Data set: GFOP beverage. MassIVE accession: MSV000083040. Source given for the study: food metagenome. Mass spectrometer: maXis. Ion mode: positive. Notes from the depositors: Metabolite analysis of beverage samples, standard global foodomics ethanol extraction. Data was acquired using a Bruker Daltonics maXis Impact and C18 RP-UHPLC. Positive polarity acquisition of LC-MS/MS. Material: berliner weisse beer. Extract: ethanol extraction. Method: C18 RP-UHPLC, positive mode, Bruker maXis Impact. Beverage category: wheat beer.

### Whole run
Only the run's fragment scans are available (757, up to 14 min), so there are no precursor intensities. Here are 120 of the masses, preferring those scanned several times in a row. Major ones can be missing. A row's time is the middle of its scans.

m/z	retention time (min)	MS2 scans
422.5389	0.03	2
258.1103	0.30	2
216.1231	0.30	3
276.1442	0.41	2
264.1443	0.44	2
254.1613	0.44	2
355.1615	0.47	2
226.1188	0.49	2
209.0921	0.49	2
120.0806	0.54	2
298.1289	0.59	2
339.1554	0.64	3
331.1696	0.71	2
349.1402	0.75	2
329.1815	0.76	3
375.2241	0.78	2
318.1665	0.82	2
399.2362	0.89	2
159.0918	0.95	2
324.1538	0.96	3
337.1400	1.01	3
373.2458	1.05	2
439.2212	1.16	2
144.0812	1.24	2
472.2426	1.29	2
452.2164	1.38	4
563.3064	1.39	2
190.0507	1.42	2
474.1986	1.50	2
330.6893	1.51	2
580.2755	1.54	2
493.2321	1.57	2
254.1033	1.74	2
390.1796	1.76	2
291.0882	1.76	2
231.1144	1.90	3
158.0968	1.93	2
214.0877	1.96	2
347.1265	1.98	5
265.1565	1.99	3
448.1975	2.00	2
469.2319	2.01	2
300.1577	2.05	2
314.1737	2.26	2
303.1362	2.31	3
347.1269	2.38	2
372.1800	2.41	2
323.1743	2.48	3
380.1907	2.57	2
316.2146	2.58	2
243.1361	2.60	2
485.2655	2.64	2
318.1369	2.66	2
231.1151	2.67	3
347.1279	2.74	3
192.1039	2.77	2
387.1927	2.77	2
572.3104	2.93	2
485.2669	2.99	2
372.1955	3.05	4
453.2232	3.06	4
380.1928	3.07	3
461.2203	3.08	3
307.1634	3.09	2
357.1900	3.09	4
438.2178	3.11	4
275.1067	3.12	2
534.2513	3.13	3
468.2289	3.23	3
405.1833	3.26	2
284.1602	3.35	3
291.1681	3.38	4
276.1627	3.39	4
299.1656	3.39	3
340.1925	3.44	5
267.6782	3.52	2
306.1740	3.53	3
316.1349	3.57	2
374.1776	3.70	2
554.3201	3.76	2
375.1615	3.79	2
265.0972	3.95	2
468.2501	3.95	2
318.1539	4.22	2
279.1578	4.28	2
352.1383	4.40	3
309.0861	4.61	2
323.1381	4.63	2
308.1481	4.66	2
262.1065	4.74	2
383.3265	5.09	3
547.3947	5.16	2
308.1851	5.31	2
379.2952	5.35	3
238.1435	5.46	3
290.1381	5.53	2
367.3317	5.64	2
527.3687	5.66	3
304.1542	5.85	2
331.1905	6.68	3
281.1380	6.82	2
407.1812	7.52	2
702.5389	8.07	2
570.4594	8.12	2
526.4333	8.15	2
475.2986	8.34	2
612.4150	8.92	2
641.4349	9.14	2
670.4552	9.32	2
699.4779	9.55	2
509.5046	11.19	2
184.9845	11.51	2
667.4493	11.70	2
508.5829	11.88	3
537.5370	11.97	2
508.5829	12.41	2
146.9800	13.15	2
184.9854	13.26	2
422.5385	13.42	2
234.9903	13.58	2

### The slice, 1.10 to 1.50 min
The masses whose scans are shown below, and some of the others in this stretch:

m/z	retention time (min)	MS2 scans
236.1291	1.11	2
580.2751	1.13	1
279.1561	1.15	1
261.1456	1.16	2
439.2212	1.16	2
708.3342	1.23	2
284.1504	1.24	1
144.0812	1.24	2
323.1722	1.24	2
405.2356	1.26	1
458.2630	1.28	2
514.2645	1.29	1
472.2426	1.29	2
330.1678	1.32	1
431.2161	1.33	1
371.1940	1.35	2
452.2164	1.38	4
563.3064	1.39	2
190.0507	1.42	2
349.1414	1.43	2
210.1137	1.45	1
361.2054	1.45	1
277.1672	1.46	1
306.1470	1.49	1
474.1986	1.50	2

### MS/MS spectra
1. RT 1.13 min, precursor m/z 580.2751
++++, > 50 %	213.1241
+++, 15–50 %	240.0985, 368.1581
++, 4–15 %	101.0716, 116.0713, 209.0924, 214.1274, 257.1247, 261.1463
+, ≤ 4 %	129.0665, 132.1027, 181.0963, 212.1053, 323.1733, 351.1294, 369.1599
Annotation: Low-mass fragments fit 116.0713 C5H10NO2+, 101.0716 C4H9N2O+.

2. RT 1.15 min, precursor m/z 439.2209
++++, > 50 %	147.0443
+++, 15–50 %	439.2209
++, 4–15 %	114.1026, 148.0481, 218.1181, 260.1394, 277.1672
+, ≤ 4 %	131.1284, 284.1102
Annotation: Likely formula C20H30N4O7 ([M+H]+, ion C20H31N4O7+). Estimated probability 0.95.
Peaks: m/z 114.1026 C5H12N3+; m/z 147.0443 C9H7O2+; m/z 218.1181 C13H16NO2+; m/z 260.1394 C14H18N3O2+; m/z 277.1672 C14H21N4O2+; m/z 439.2209 precursor
Candidates for C20H30N4O7 [M+H]+, with the chance of each: N=C(N)NCCCCNC(=O)C=Cc1ccc(OC2OC(CO)C(O)C(O)C2O)cc1 (in silico) 20%; none of these 80%

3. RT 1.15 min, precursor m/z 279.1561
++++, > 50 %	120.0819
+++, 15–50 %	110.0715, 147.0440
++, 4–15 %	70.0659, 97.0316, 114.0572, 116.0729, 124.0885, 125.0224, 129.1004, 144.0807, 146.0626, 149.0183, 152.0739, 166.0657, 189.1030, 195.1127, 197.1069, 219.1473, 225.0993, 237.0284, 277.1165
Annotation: Ion formula probably C11H23N2O6+. This ion alone may not settle the call. Estimated probability 0.85.
Peaks: m/z 70.0659 C4H8N+; m/z 120.0819 C8H10N+; m/z 125.0224 C6H5O3+; m/z 144.0807 C10H10N+; m/z 147.0440 C9H7O2+; m/z 149.0183 C3H5N2O5+; m/z 189.1030 C11H13N2O+; m/z 195.1127 C10H15N2O2+

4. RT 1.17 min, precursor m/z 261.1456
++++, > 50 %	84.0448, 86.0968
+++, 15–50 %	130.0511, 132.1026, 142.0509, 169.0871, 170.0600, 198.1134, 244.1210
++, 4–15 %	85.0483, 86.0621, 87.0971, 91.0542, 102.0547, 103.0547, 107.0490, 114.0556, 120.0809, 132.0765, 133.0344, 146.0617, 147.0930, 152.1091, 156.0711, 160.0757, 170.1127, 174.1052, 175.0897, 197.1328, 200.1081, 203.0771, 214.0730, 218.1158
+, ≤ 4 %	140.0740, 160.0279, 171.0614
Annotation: [M+H]+ of C11H20N2O5; probably gamma-Glutamylleucine, CC(C)CC(NC(=O)CCC(N)C(=O)O)C(=O)O or a near isomer. Estimated probability 0.88. Class: Carboxylic acids and derivatives.
Peaks: m/z 84.0448 C4H6NO+; m/z 86.0968 C5H12N+; m/z 91.0542 C7H7+; m/z 102.0547 C4H8NO2+; m/z 103.0547 C8H7+; m/z 107.0490 C7H7O+; m/z 114.0556 C5H8NO2+; m/z 120.0809 C8H10N+; m/z 130.0511 C5H8NO3+; m/z 132.1026 C6H14NO2+; m/z 142.0509 C6H8NO3+; m/z 147.0930 C9H11N2+; m/z 160.0757 C10H10NO+; m/z 169.0871 C9H13O3+; m/z 198.1134 C10H16NO3+
Candidates for C11H20N2O5 [M+H]+, with the chance of each: gamma-Glutamylleucine, CC(C)CC(NC(=O)CCC(N)C(=O)O)C(=O)O 46%; gamma-Glu-Ile, CCC(C)C(NC(=O)CCC(N)C(=O)O)C(=O)O 5%; CC(C)CC(NC(CCC(N)=O)C(=O)O)C(=O)O 4%; Glu-Leu, CC(C)CC(NC(=O)C(N)CCC(=O)O)C(=O)O 3%; none of these 42%

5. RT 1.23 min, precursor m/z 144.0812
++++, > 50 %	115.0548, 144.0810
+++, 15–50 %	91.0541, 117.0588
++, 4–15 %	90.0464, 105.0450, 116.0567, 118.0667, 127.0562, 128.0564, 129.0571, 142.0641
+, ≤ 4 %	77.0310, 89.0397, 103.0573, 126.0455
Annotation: The ion is C10H10N+. Estimated probability 1.00. Class: Indoles and derivatives.
Peaks: m/z 89.0397 C7H5+; m/z 91.0541 C7H7+; m/z 115.0548 C9H7+; m/z 118.0667 C8H8N+; m/z 144.0810 precursor

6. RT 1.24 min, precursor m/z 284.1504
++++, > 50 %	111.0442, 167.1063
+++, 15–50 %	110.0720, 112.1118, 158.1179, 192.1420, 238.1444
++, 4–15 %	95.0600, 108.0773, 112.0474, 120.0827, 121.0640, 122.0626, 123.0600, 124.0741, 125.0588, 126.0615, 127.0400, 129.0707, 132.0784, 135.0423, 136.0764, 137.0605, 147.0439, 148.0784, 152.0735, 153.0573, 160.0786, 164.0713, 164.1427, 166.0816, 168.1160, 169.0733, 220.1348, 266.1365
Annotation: Ion formula probably C14H22NO5+. Estimated probability 0.60.
Peaks: m/z 111.0442 C6H7O2+; m/z 112.1118 C7H14N+; m/z 121.0640 C8H9O+; m/z 125.0588 C7H9O2+; m/z 127.0400 C6H7O3+; m/z 129.0707 C10H9+; m/z 136.0764 C8H10NO+; m/z 137.0605 C8H9O2+; m/z 147.0439 C9H7O2+; m/z 158.1179 C8H16NO2+; m/z 164.0713 C9H10NO2+; m/z 164.1427 C11H18N+; m/z 167.1063 C10H15O2+; m/z 220.1348 C13H18NO2+; m/z 238.1444 C13H20NO3+; m/z 266.1365 C14H20NO4+

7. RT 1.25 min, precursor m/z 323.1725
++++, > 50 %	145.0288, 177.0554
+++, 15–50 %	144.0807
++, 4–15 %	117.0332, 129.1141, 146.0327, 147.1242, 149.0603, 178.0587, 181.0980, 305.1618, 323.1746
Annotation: Likely formula C15H22N4O4 ([M+H]+, ion C15H23N4O4+). Estimated probability 0.96. Class: Cinnamic acids and derivatives.
Peaks: m/z 117.0332 C8H5O+; m/z 129.1141 C5H13N4+; m/z 144.0807 C10H10N+; m/z 145.0288 C9H5O2+; m/z 147.1242 C5H15N4O+; m/z 149.0603 C9H9O2+; m/z 177.0554 C10H9O3+; m/z 181.0980 C9H13N2O2+; m/z 305.1618 C15H21N4O3+; m/z 323.1746 precursor
Candidates for C15H22N4O4 [M+H]+, with the chance of each: COc1cc(C=CC(=O)NCCC(O)CNC(=N)N)ccc1O (in silico) 11%; COc1cc(C=CC(=O)NCC(O)CCNC(=N)N)ccc1O (in silico) 3%; none of these 86%

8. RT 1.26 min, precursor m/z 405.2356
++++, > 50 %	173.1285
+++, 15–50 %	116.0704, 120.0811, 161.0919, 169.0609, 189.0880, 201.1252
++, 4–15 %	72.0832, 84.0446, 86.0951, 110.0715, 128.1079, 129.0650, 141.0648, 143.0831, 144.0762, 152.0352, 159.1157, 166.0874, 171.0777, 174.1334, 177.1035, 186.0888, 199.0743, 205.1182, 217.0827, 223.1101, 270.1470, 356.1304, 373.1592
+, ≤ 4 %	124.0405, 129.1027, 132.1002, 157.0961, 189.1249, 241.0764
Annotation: Tentatively CC(C)CC(NC(=O)C(NC(=O)C(N)CO)C(C)C)C(=O)NC(CO)C(=O)O or a related isomer (C17H32N4O7, [M+H]+). Estimated probability 0.51. Class: Polypeptides. This scan alone may not settle the call.
Peaks: m/z 84.0446 C4H6NO+; m/z 86.0951 C5H12N+; m/z 110.0715 C5H8N3+; m/z 116.0704 C5H10NO2+; m/z 120.0811 C8H10N+; m/z 128.1079 C7H14NO+; m/z 129.0650 C5H9N2O2+; m/z 141.0648 C6H9N2O2+; m/z 143.0831 C6H11N2O2+; m/z 144.0762 C5H10N3O2+; m/z 152.0352 C7H6NO3+; m/z 159.1157 C12H15+; m/z 161.0919 C6H13N2O3+; m/z 166.0874 C9H12NO2+; m/z 169.0609 C7H9N2O3+; m/z 171.0777 C7H11N2O3+; m/z 173.1285 C8H17N2O2+; m/z 177.1035 C10H13N2O+; m/z 189.0880 C7H13N2O4+; m/z 199.0743 C13H11O2+; m/z 201.1252 C9H17N2O3+; m/z 205.1182 C8H17N2O4+; m/z 217.0827 C8H13N2O5+

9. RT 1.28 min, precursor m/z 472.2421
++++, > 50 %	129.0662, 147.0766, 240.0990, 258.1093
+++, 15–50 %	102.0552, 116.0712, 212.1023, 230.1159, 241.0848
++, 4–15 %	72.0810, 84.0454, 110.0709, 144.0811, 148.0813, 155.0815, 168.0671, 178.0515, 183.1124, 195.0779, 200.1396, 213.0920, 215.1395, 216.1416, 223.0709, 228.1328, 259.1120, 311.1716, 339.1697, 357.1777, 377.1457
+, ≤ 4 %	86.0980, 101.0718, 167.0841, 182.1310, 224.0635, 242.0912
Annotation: Likely formula C20H33N5O8 ([M+H]+, ion C20H34N5O8+). Estimated probability 0.96. Class: Carboxylic acids and derivatives.
Peaks: m/z 72.0810 C4H10N+; m/z 84.0454 C4H6NO+; m/z 102.0552 C4H8NO2+; m/z 110.0709 C5H8N3+; m/z 116.0712 C5H10NO2+; m/z 129.0662 C5H9N2O2+; m/z 144.0811 C10H10N+; m/z 147.0766 C5H11N2O3+; m/z 155.0815 C7H11N2O2+; m/z 168.0671 C8H10NO3+; m/z 178.0515 C9H8NO3+; m/z 183.1124 C9H15N2O2+; m/z 195.0779 C9H11N2O3+; m/z 200.1396 C9H18N3O2+; m/z 212.1023 C9H14N3O3+; m/z 213.0920 C14H13O2+; m/z 215.1395 C10H19N2O3+; m/z 223.0709 C10H11N2O4+; m/z 228.1328 C10H18N3O3+; m/z 240.0990 C10H14N3O4+; m/z 241.0848 C15H13O3+; m/z 258.1093 C10H16N3O5+; m/z 357.1777 C15H25N4O6+; m/z 377.1457 C17H21N4O6+
Candidates for C20H33N5O8 [M+H]+, with the chance of each: CC(C)C(NC(=O)C(CCC(N)=O)NC(=O)C(N)CCC(=O)O)C(=O)N1CCCC1C(=O)O (in silico) 15%; none of these 85%

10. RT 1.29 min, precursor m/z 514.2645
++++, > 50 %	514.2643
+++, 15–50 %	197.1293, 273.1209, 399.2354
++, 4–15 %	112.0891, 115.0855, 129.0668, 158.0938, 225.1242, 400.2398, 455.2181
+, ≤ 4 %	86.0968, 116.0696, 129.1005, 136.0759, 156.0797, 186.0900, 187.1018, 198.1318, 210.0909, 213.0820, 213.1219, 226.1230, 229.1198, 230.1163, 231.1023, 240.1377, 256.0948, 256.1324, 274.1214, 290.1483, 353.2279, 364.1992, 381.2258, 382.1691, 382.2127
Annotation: Low-mass fragments fit 116.0696 C5H10NO2+, 115.0855 C5H11N2O+, 86.0968 C5H12N+.

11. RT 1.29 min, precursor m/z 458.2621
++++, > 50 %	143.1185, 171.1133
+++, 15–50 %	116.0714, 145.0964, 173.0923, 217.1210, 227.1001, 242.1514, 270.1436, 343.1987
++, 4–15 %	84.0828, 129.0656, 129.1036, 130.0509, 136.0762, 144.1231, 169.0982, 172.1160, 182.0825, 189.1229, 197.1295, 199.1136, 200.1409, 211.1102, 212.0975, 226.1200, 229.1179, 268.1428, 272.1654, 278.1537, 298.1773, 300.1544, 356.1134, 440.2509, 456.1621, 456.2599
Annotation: Likely formula C20H35N5O7 ([M+H]+, ion C20H36N5O7+). Estimated probability 0.96.
Peaks: m/z 116.0714 C5H10NO2+; m/z 129.0656 C5H9N2O2+; m/z 129.1036 C6H13N2O+; m/z 130.0509 C5H8NO3+; m/z 136.0762 C8H10NO+; m/z 143.1185 C7H15N2O+; m/z 145.0964 C6H13N2O2+; m/z 169.0982 C8H13N2O2+; m/z 171.1133 C8H15N2O2+; m/z 173.0923 C7H13N2O3+; m/z 182.0825 C9H12NO3+; m/z 189.1229 C8H17N2O3+; m/z 197.1295 C10H17N2O2+; m/z 199.1136 C14H15O+; m/z 229.1179 C10H17N2O4+; m/z 268.1428 C11H18N5O3+; m/z 270.1436 C12H20N3O4+; m/z 272.1654 C17H22NO2+; m/z 343.1987 C15H27N4O5+; m/z 440.2509 C20H34N5O6+

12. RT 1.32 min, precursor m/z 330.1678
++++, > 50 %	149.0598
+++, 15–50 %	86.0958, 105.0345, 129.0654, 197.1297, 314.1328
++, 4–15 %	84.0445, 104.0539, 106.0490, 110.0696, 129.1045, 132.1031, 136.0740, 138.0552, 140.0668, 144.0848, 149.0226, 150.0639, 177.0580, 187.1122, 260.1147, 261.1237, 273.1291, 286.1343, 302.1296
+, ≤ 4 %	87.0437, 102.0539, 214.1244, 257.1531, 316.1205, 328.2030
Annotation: Low-mass fragments fit 132.1031 C6H14NO2+, 106.0490 C3H8NO3+, 86.0958 C5H12N+, 84.0445 C4H6NO+.

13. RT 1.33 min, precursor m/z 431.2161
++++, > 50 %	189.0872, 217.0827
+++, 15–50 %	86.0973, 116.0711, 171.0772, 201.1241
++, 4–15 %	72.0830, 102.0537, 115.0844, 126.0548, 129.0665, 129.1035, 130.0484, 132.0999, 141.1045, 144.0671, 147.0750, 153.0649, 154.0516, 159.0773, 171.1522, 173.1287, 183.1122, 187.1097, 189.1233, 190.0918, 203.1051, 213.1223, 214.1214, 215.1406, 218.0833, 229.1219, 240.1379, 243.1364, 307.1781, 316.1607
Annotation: Likely formula C18H30N4O8 ([M+H]+, ion C18H31N4O8+). Estimated probability 0.92.
Peaks: m/z 86.0973 C5H12N+; m/z 116.0711 C5H10NO2+; m/z 126.0548 C6H8NO2+; m/z 129.0665 C5H9N2O2+; m/z 129.1035 C6H13N2O+; m/z 144.0671 C6H10NO3+; m/z 147.0750 C5H11N2O3+; m/z 153.0649 C7H9N2O2+; m/z 159.0773 C6H11N2O3+; m/z 171.0772 C7H11N2O3+; m/z 173.1287 C8H17N2O2+; m/z 183.1122 C9H15N2O2+; m/z 189.0872 C7H13N2O4+; m/z 189.1233 C8H17N2O3+; m/z 201.1241 C9H17N2O3+; m/z 213.1223 C10H17N2O3+; m/z 215.1406 C10H19N2O3+; m/z 217.0827 C8H13N2O5+; m/z 229.1219 C15H17O2+; m/z 240.1379 C16H18NO+; m/z 243.1364 C16H19O2+

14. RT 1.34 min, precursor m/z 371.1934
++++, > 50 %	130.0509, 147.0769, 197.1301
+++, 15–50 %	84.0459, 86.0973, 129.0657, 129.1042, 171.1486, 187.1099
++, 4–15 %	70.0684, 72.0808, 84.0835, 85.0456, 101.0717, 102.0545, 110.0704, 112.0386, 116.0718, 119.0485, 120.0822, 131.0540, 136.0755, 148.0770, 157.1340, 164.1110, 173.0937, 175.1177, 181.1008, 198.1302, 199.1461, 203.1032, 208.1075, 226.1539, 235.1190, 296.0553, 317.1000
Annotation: Likely formula C16H26N4O6 ([M+H]+, ion C16H27N4O6+). Estimated probability 0.77. Class: Carboxylic acids and derivatives.
Peaks: m/z 72.0808 C4H10N+; m/z 84.0459 C4H6NO+; m/z 86.0973 C5H12N+; m/z 101.0717 C4H9N2O+; m/z 102.0545 C4H8NO2+; m/z 110.0704 C5H8N3+; m/z 112.0386 C5H6NO2+; m/z 116.0718 C5H10NO2+; m/z 119.0485 C8H7O+; m/z 120.0822 C8H10N+; m/z 129.0657 C5H9N2O2+; m/z 130.0509 C5H8NO3+; m/z 136.0755 C8H10NO+; m/z 147.0769 C5H11N2O3+; m/z 148.0770 C9H10NO+; m/z 157.1340 C8H17N2O+; m/z 171.1486 C9H19N2O+; m/z 173.0937 C7H13N2O3+; m/z 175.1177 C6H15N4O2+; m/z 181.1008 C14H13+; m/z 197.1301 C10H17N2O2+; m/z 199.1461 C10H19N2O2+; m/z 203.1032 C8H15N2O4+; m/z 208.1075 C10H14N3O2+; m/z 226.1539 C11H20N3O2+
Candidates for C16H26N4O6 [M+H]+, with the chance of each: CC(C)CC(NC(=O)C1CCC(=O)N1)C(=O)NC(CCC(N)=O)C(=O)O (in silico) 7%; CCC(C)C(NC(=O)C1CCC(=O)N1)C(=O)NC(CCC(N)=O)C(=O)O (in silico) 5%; none of these 88%

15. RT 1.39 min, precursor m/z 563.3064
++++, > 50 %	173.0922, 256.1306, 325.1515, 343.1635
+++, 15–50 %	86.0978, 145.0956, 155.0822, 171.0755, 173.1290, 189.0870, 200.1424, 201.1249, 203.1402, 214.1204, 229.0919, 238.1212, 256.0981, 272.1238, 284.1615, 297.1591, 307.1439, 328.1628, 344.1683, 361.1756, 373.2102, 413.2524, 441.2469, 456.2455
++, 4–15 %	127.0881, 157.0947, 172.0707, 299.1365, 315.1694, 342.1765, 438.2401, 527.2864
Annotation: Mass differences fit 2 H2O to 527.2864. Low-mass fragments fit 145.0956 C6H13N2O2+, 127.0881 C6H11N2O+, 86.0978 C5H12N+.

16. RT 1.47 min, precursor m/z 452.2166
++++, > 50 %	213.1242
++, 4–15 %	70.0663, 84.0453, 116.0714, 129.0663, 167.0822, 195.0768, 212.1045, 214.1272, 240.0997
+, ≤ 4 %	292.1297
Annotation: Likely formula C20H29N5O7 ([M+H]+, ion C20H30N5O7+). Estimated probability 1.00. Class: Polypeptides.
Peaks: m/z 70.0663 C4H8N+; m/z 84.0453 C4H6NO+; m/z 116.0714 C5H10NO2+; m/z 129.0663 C5H9N2O2+; m/z 167.0822 C8H11N2O2+; m/z 195.0768 C9H11N2O3+; m/z 213.1242 C10H17N2O3+
Candidates for C20H29N5O7 [M+H]+, with the chance of each: NC(=O)CCC(NC(=O)C1CCC(=O)N1)C(=O)N1CCCC1C(=O)N1CCCC1C(=O)O (in silico) 21%; none of these 79%

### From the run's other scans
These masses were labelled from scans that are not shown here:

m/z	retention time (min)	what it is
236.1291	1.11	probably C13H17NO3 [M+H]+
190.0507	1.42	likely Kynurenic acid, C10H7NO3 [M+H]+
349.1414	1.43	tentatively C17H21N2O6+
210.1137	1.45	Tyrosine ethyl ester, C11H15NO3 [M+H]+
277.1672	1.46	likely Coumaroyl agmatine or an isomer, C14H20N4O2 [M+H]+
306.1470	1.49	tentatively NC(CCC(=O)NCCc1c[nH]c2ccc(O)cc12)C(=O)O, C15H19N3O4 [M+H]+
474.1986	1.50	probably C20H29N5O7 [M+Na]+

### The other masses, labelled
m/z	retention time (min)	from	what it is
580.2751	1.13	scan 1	unassigned
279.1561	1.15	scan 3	tentatively C11H23N2O6+
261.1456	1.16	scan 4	likely gamma-Glutamylleucine or an isomer, C11H20N2O5 [M+H]+
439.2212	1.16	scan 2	probably C20H30N4O7 [M+H]+
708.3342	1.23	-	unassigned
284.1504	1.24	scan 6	tentatively C14H22NO5+
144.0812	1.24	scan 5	C10H10N+
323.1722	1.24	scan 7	probably C15H22N4O4 [M+H]+
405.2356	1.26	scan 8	tentatively CC(C)CC(NC(=O)C(NC(=O)C(N)CO)C(C)C)C(=O)NC(CO)C(=O)O or an isomer, C17H32N4O7 [M+H]+
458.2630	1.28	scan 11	probably C20H35N5O7 [M+H]+
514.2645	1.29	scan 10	unassigned
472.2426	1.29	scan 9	probably C20H33N5O8 [M+H]+
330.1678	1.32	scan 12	unassigned
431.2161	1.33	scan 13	probably C18H30N4O8 [M+H]+
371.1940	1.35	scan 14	probably C16H26N4O6 [M+H]+
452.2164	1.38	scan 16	probably C20H29N5O7 [M+H]+
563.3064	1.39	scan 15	unassigned
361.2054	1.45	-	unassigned